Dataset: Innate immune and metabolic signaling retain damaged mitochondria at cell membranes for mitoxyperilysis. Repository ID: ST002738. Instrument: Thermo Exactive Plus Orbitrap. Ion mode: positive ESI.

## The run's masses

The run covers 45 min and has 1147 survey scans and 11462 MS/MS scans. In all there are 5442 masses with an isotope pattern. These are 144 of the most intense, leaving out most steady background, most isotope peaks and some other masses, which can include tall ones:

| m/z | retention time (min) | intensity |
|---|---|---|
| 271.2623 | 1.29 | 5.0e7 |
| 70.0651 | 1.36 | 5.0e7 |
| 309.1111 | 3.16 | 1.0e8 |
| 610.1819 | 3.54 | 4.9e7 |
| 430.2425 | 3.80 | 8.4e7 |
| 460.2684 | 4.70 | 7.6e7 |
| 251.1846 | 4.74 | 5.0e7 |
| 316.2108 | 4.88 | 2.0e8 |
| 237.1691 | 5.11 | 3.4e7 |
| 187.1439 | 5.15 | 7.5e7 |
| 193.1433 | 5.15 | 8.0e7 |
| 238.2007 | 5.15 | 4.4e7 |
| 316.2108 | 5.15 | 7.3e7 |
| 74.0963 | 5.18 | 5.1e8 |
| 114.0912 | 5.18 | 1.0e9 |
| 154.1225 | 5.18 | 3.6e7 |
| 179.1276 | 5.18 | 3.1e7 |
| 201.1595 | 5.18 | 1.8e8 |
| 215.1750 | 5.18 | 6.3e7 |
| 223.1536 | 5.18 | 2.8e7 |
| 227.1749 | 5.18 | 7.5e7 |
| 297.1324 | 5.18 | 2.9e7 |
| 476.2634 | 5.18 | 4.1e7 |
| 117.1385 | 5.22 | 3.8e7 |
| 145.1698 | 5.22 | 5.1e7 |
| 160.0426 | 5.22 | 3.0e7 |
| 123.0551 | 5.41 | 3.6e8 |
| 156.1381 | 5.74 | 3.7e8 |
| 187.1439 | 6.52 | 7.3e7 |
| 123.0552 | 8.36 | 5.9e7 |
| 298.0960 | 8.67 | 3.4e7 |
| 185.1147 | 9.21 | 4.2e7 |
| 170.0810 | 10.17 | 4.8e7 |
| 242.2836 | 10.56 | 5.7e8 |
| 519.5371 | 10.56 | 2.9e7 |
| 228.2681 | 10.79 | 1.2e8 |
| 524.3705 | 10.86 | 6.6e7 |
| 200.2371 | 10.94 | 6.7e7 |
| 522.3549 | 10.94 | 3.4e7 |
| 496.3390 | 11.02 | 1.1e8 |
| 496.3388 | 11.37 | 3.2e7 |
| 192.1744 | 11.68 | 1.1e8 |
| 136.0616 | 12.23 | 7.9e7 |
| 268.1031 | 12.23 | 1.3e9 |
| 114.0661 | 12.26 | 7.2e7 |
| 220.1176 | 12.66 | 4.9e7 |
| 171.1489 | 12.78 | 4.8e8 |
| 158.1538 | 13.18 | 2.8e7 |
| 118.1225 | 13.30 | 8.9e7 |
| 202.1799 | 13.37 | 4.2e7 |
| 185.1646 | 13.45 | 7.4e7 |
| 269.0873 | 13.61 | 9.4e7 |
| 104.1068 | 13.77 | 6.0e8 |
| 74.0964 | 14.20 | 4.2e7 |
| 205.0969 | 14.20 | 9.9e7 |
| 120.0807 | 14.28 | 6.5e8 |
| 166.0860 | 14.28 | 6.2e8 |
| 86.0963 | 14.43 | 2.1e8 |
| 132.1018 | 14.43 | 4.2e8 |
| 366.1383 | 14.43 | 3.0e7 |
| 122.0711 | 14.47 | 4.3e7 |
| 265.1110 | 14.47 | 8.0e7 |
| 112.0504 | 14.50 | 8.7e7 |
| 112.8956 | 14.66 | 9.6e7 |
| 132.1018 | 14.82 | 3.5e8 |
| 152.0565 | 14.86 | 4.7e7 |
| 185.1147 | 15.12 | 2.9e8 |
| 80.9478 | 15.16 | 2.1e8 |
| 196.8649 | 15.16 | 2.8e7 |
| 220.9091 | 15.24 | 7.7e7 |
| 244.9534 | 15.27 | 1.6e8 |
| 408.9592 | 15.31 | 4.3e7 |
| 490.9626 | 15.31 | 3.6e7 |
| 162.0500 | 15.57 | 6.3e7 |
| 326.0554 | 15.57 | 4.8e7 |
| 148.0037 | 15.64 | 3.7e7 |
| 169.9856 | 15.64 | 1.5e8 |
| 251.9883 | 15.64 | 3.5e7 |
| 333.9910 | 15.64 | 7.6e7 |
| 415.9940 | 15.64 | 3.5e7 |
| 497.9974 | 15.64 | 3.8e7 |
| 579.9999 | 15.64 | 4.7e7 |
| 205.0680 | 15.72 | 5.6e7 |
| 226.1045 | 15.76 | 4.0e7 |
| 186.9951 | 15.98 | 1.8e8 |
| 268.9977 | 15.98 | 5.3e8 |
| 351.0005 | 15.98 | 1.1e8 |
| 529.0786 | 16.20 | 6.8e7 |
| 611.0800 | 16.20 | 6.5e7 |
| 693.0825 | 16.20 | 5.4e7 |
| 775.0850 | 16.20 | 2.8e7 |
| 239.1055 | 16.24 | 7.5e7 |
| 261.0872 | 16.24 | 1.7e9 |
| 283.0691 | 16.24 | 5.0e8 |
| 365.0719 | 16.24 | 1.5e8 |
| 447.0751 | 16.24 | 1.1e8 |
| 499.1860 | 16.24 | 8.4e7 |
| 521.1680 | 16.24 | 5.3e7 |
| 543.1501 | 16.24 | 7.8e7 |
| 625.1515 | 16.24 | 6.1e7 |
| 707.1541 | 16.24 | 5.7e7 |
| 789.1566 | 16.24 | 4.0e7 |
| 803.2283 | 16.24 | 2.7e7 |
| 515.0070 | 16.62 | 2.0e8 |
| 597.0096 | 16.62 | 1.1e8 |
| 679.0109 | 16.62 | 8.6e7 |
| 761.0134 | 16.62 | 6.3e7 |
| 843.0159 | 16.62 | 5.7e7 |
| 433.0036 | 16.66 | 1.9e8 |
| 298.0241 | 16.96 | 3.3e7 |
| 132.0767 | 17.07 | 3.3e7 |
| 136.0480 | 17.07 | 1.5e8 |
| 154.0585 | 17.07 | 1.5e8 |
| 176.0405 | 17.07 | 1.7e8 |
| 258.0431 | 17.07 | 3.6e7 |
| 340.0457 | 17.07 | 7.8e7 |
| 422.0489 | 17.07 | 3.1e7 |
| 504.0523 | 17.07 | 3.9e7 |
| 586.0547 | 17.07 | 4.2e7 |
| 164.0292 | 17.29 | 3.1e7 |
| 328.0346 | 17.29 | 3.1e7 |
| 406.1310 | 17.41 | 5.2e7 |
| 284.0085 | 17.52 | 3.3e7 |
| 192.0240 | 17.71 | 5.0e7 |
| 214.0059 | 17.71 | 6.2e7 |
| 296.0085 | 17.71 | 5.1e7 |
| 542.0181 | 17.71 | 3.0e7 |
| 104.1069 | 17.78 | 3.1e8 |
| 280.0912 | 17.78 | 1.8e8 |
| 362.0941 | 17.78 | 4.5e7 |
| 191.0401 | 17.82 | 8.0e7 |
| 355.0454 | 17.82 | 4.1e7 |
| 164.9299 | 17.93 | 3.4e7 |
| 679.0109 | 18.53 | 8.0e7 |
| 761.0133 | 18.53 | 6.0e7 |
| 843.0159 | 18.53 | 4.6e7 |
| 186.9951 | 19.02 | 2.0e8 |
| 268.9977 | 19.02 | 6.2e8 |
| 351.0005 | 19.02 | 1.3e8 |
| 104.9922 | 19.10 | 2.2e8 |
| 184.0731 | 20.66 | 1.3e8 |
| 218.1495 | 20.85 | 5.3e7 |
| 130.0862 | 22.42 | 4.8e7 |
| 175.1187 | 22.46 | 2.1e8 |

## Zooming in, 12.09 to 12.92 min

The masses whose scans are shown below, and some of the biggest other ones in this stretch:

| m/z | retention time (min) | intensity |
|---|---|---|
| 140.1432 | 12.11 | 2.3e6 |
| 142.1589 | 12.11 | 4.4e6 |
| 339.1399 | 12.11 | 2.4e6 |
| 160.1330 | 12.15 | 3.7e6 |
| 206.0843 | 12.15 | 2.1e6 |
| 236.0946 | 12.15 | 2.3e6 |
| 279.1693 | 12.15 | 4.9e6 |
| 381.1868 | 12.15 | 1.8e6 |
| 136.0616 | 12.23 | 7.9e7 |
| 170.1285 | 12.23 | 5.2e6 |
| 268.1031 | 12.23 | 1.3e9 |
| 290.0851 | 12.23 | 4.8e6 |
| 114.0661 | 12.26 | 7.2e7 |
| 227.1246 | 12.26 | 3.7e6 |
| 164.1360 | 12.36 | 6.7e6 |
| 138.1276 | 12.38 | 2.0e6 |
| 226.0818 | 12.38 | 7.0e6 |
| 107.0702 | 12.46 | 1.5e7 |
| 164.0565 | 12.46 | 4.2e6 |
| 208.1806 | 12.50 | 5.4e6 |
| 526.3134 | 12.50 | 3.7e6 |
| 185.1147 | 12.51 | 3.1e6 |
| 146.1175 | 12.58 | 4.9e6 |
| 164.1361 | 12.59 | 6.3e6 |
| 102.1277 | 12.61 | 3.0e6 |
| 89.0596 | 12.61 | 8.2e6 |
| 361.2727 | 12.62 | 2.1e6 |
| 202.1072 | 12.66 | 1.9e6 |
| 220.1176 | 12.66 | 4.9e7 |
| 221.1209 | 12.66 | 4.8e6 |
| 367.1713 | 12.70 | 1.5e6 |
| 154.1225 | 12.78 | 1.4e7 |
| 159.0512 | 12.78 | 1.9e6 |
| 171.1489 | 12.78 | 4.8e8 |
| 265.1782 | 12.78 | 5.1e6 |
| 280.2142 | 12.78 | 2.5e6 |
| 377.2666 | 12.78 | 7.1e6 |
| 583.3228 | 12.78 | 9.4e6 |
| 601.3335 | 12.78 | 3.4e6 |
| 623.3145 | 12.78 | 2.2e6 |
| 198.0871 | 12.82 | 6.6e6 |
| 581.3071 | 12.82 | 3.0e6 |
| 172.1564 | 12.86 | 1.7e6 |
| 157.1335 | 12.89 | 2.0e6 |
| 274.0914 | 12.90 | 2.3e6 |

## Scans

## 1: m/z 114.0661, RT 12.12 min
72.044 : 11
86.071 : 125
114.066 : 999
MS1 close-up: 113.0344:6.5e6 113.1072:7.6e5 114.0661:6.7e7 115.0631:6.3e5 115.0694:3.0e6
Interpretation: The ion is C4H8N3O+. (p = 0.99).
Peaks: 114.066 precursor | 86.071 C3H8N3+ loss of CO | 72.044 C3H6NO+ loss of CH2N2

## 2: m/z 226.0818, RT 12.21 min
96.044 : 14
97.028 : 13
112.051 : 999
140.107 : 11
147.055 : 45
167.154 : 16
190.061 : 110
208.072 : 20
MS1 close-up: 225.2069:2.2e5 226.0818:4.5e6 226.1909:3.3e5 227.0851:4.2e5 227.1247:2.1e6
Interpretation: [M+H]+ of C9H11N3O4; best candidate, uncertain: Ancitabine, N=c1ccn2c(n1)OC1C(O)C(CO)OC12. (p = 0.60).
Possible structures for C9H11N3O4 [M+H]+ (probability): Ancitabine, N=c1ccn2c(n1)OC1C(O)C(CO)OC12 (0.60) | 3'-deoxy-3',4'-didehydro-cytidine, Nc1ccn(C2OC(CO)=CC2O)c(=O)n1 (0.08) | N=c1ccn2c(n1)OCC1C(O)C(O)OC12 (0.08) | N=c1ccn2c(n1)OC1C(CO)C(O)OC12 (0.07) | other (0.17)
Peaks: 190.061 C9H8N3O2+ loss of 2 H2O | 147.055 C8H7N2O+ loss of CH5NO3 | 112.051 C4H6N3O+

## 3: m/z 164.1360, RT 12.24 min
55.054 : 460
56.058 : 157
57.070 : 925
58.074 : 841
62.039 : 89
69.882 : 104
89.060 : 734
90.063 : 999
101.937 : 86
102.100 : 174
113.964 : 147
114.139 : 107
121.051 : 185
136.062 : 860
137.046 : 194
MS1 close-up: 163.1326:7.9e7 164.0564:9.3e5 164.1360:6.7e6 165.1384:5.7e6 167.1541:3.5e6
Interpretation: No formula scored well. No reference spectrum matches.

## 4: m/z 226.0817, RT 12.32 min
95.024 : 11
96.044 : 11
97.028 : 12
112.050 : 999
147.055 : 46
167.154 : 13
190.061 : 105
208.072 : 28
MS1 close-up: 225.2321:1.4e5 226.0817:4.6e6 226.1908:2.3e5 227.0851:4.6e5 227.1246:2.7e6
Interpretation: [M+H]+ of C9H11N3O4; best candidate, uncertain: Ancitabine, N=c1ccn2c(n1)OC1C(O)C(CO)OC12. (p = 0.60).
Possible structures for C9H11N3O4 [M+H]+ (probability): Ancitabine, N=c1ccn2c(n1)OC1C(O)C(CO)OC12 (0.60) | 3'-deoxy-3',4'-didehydro-cytidine, Nc1ccn(C2OC(CO)=CC2O)c(=O)n1 (0.08) | N=c1ccn2c(n1)OCC1C(O)C(O)OC12 (0.08) | N=c1ccn2c(n1)OC1C(CO)C(O)OC12 (0.07) | other (0.17)
Peaks: 190.061 C9H8N3O2+ loss of 2 H2O | 147.055 C8H7N2O+ loss of CH5NO3 | 112.050 C4H6N3O+

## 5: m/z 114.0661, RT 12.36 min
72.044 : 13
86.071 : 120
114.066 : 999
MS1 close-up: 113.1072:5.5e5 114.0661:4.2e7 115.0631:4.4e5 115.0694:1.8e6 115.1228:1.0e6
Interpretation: C4H8N3O+; most likely C4H7N3O as [M+H]+. No structure assigned. (p = 0.86).
Peaks: 114.066 precursor | 86.071 C3H8N3+ loss of CO | 72.044 C3H6NO+ loss of CH2N2

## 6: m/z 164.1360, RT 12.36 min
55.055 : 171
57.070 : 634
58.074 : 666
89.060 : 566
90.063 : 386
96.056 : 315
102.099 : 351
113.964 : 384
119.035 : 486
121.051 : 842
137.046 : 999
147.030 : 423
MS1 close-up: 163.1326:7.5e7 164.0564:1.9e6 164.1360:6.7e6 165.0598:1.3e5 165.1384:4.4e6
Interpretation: No formula scored well. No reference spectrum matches.

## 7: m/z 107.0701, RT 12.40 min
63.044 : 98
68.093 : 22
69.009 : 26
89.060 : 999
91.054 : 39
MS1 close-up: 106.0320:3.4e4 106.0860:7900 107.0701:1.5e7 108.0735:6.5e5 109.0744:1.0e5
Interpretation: Tentatively Diethylene glycol, OCCOCCO or a related isomer (C4H10O3, [M+H]+). (p = 0.52).
Possible structures for C4H10O3 [M+H]+ (probability): Diethylene glycol, OCCOCCO (0.47) | other (0.53)
Peaks: 89.060 C4H9O2+ loss of H2O | 63.044 C2H7O2+ loss of C2H4O

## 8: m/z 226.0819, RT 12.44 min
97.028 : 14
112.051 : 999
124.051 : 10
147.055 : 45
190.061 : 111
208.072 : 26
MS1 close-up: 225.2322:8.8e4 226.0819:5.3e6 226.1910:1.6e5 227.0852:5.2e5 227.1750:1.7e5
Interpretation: [M+H]+ of C9H11N3O4; best candidate, uncertain: Ancitabine, N=c1ccn2c(n1)OC1C(O)C(CO)OC12. (p = 0.60).
Possible structures for C9H11N3O4 [M+H]+ (probability): Ancitabine, N=c1ccn2c(n1)OC1C(O)C(CO)OC12 (0.60) | 3'-deoxy-3',4'-didehydro-cytidine, Nc1ccn(C2OC(CO)=CC2O)c(=O)n1 (0.08) | N=c1ccn2c(n1)OCC1C(O)C(O)OC12 (0.08) | N=c1ccn2c(n1)OC1C(CO)C(O)OC12 (0.07) | other (0.17)
Peaks: 190.061 C9H8N3O2+ loss of 2 H2O | 147.055 C8H7N2O+ loss of CH5NO3 | 112.051 C4H6N3O+

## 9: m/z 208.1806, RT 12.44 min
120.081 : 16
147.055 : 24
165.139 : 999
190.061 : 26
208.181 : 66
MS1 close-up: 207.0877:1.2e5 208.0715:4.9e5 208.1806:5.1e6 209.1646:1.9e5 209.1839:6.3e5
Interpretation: Best ion formula, uncertain: C12H22N3+. (p = 0.65).
Peaks: 208.181 precursor | 165.139 C10H17N2+ loss of C2H5N

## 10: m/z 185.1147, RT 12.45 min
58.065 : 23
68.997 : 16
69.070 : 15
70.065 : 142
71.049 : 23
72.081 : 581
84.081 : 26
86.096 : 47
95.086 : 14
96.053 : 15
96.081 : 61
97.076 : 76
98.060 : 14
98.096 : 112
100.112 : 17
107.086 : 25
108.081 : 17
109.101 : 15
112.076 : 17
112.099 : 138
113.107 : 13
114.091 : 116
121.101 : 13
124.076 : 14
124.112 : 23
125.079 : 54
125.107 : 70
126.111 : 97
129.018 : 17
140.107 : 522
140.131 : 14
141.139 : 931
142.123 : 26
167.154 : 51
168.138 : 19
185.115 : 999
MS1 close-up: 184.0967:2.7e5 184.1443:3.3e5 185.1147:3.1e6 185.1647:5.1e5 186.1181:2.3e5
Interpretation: Fragments with one fitting formula: 140.107 C8H14NO+, 125.107 C7H13N2+, 114.091 C6H12NO+. No formula scored well. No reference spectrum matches.

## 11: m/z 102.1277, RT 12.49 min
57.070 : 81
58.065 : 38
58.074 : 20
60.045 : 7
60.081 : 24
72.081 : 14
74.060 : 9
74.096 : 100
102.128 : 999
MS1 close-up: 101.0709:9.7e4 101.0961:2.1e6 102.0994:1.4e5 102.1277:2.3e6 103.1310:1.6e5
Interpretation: C6H16N+; most likely C6H15N as [M+H]+. No structure assigned. (p = 0.90).
Possible structures for C6H15N [M+H]+ (probability): Triethylamine, CCN(CC)CC (0.46) | N,N-dimethylbutylamine, CCCCN(C)C (0.10) | other (0.44)
Peaks: 102.128 precursor | 74.096 C4H12N+ loss of C2H4 | 72.081 C4H10N+ loss of C2H6 | 60.081 C3H10N+ loss of C3H6 | 58.065 C3H8N+ loss of C3H8 | 57.070 C4H9+ loss of C2H7N

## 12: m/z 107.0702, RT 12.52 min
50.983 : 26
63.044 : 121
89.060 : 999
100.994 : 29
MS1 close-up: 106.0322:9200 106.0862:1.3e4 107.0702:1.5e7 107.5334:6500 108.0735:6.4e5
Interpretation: C4H11O3+; most likely C4H10O3 as [M+H]+. No structure assigned. (p = 0.77).
Possible structures for C4H10O3 [M+H]+ (probability): Diethylene glycol, OCCOCCO (0.41) | 1,2,4-Butanetriol, OCCC(O)CO (0.18) | 1-Deoxy-threitol, CC(O)C(O)CO (0.08) | other (0.33)
Peaks: 89.060 C4H9O2+ loss of H2O | 63.044 C2H7O2+ loss of C2H4O

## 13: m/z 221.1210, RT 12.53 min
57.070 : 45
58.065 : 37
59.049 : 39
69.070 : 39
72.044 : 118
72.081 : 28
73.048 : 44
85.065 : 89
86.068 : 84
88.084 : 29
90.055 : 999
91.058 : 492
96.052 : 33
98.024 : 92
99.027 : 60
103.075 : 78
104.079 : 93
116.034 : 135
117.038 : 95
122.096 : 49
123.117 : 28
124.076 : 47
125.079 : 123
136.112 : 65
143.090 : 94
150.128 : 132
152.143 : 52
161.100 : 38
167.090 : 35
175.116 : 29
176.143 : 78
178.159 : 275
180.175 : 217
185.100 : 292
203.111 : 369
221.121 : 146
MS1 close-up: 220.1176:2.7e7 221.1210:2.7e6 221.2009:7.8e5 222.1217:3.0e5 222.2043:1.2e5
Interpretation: The ion is C9H18NO5+. What was isolated is the M+1 isotope of that ion.

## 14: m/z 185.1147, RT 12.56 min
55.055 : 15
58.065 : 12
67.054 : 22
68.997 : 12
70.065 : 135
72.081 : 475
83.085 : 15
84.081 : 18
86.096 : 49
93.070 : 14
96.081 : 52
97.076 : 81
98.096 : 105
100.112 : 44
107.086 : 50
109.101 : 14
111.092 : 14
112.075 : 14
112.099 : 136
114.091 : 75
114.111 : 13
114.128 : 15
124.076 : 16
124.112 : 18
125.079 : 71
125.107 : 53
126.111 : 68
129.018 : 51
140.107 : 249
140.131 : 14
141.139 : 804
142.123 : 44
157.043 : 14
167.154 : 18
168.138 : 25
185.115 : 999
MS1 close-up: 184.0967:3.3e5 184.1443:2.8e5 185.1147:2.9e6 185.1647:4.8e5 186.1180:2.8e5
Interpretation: Fragments with one fitting formula: 140.107 C8H14NO+, 125.107 C7H13N2+, 114.091 C6H12NO+. No formula scored well. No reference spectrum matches.

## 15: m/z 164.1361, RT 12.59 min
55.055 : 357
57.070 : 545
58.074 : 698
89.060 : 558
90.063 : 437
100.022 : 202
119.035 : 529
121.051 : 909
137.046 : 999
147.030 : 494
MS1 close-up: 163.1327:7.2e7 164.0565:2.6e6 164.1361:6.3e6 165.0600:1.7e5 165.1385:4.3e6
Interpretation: No formula scored well. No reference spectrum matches.

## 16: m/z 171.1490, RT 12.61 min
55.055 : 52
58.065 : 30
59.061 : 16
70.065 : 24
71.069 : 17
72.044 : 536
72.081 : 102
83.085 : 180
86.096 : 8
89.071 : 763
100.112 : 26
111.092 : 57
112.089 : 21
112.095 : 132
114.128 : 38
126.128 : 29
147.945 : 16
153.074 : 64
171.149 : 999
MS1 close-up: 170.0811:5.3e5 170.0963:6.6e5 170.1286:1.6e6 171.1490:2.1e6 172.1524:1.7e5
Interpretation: C9H19N2O+; most likely C9H18N2O as [M+H]+. No structure assigned. (p = 0.89).
Possible structures for C9H18N2O [M+H]+ (probability): 3-Cyclohexyl-1,1-dimethylurea, CN(C)C(=O)NC1CCCCC1 (0.28) | other (0.72)
Peaks: 171.149 precursor | 114.128 C7H16N+ loss of C2H3NO | 111.092 C6H11N2+ loss of C3H8O | 89.071 C3H9N2O+ loss of C6H10 | 83.085 C6H11+ loss of C3H8N2O | 72.081 C4H10N+ loss of C5H9NO | 72.044 C3H6NO+ loss of C6H13N | 55.055 C4H7+

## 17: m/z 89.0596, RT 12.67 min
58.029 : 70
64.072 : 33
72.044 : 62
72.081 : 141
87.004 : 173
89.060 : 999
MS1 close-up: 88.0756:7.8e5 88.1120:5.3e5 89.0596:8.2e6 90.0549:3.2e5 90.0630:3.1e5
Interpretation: Best ion formula, uncertain: C4H9O2+.

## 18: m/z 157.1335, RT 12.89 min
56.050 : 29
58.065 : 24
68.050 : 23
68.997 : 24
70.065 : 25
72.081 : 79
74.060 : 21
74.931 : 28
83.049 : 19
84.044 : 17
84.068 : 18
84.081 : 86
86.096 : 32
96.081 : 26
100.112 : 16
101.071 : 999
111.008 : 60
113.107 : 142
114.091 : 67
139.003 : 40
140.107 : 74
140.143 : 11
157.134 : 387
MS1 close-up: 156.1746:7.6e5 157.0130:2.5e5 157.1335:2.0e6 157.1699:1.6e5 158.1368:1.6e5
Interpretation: C8H17N2O+; most likely C8H16N2O as [M+H]+. No structure assigned. (p = 0.85).
Peaks: 157.134 precursor | 140.107 C8H14NO+ loss of NH3 | 114.091 C6H12NO+ loss of C2H5N | 113.107 C6H13N2+ loss of C2H4O | 101.071 C4H9N2O+ loss of C4H8 | 84.081 C5H10N+ loss of C3H7NO | 72.081 C4H10N+ loss of C4H7NO

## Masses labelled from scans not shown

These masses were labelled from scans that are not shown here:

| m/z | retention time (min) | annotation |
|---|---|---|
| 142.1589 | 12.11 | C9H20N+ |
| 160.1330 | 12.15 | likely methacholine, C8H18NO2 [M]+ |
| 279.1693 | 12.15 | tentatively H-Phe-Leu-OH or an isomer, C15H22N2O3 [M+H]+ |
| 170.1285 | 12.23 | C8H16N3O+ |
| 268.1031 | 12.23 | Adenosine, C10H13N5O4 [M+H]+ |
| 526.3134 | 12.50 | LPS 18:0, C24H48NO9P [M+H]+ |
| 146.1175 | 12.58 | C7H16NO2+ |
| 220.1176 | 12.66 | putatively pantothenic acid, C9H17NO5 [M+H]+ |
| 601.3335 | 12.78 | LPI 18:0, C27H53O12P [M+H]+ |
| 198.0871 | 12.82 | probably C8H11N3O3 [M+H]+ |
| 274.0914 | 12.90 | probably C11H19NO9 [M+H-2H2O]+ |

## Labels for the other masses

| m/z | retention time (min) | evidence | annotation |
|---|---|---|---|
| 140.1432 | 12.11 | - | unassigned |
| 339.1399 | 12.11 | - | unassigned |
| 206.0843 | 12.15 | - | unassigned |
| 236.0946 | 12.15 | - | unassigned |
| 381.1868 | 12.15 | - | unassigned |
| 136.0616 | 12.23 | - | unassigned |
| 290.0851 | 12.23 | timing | probably [M+Na]+ of the molecule that gives 268.1031 (Adenosine) |
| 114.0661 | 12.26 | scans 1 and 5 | probably C4H7N3O [M+H]+ |
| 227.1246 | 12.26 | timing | probably [2M+H]+ of the molecule that gives 114.0661 (C4H7N3O) |
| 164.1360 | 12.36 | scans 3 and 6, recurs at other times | unassigned (perhaps background, or a peak's tail) |
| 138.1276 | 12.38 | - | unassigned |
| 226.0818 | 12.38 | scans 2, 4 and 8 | tentatively Ancitabine, C9H11N3O4 [M+H]+ |
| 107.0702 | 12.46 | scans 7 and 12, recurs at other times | tentatively Diethylene glycol or an isomer, C4H10O3 [M+H]+, usually a lab contaminant (perhaps background, or a peak's tail) |
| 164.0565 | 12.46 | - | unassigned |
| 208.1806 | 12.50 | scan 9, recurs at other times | tentatively C12H22N3+ (perhaps background, or a peak's tail) |
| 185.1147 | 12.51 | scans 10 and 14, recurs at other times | unassigned (perhaps background, or a peak's tail) |
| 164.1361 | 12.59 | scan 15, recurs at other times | unassigned (perhaps background, or a peak's tail) |
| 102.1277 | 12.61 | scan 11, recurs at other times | probably C6H15N [M+H]+ (perhaps background, or a peak's tail) |
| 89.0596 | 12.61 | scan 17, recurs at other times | tentatively C4H9O2+ (perhaps background, or a peak's tail) |
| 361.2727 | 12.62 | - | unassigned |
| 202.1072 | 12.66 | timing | probably [M+H-H2O]+ of the molecule that gives 220.1176 (putatively pantothenic acid) |
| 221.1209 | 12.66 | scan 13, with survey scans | probably an isotope peak of 220.1176 |
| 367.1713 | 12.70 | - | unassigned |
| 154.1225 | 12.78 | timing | probably [M+H-NH3]+ of the molecule that gives 171.1489 (C9H18N2O) |
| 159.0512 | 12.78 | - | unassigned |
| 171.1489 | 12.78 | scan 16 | probably C9H18N2O [M+H]+ |
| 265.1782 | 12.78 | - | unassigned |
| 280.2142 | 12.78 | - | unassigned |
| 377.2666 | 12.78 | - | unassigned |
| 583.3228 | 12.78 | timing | probably [M+H-H2O]+ of the molecule that gives 601.3335 (LPI 18:0) |
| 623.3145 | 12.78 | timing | probably [M+Na]+ of the molecule that gives 601.3335 (LPI 18:0) |
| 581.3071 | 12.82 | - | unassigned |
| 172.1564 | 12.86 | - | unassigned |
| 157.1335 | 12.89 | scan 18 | probably C8H16N2O [M+H]+ |

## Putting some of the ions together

- At 12.23 min, 2 masses probably come from one molecule, Adenosine (C10H13N5O4): 268.1031 [M+H]+ and 290.0851 [M+Na]+.
- At 12.26 min, 2 masses probably come from one molecule, C4H7N3O: 114.0661 [M+H]+ and 227.1246 [2M+H]+.
- At 12.66 min, 2 masses probably come from one molecule, putatively pantothenic acid (C9H17NO5): 220.1176 [M+H]+ and 202.1072 [M+H-H2O]+.
- At 12.78 min, 3 masses probably come from one molecule, LPI 18:0 (C27H53O12P): 601.3335 [M+H]+, 623.3145 [M+Na]+ and 583.3228 [M+H-H2O]+.
- At 12.78 min, 2 masses probably come from one molecule, C9H18N2O: 171.1489 [M+H]+ and 154.1225 [M+H-NH3]+.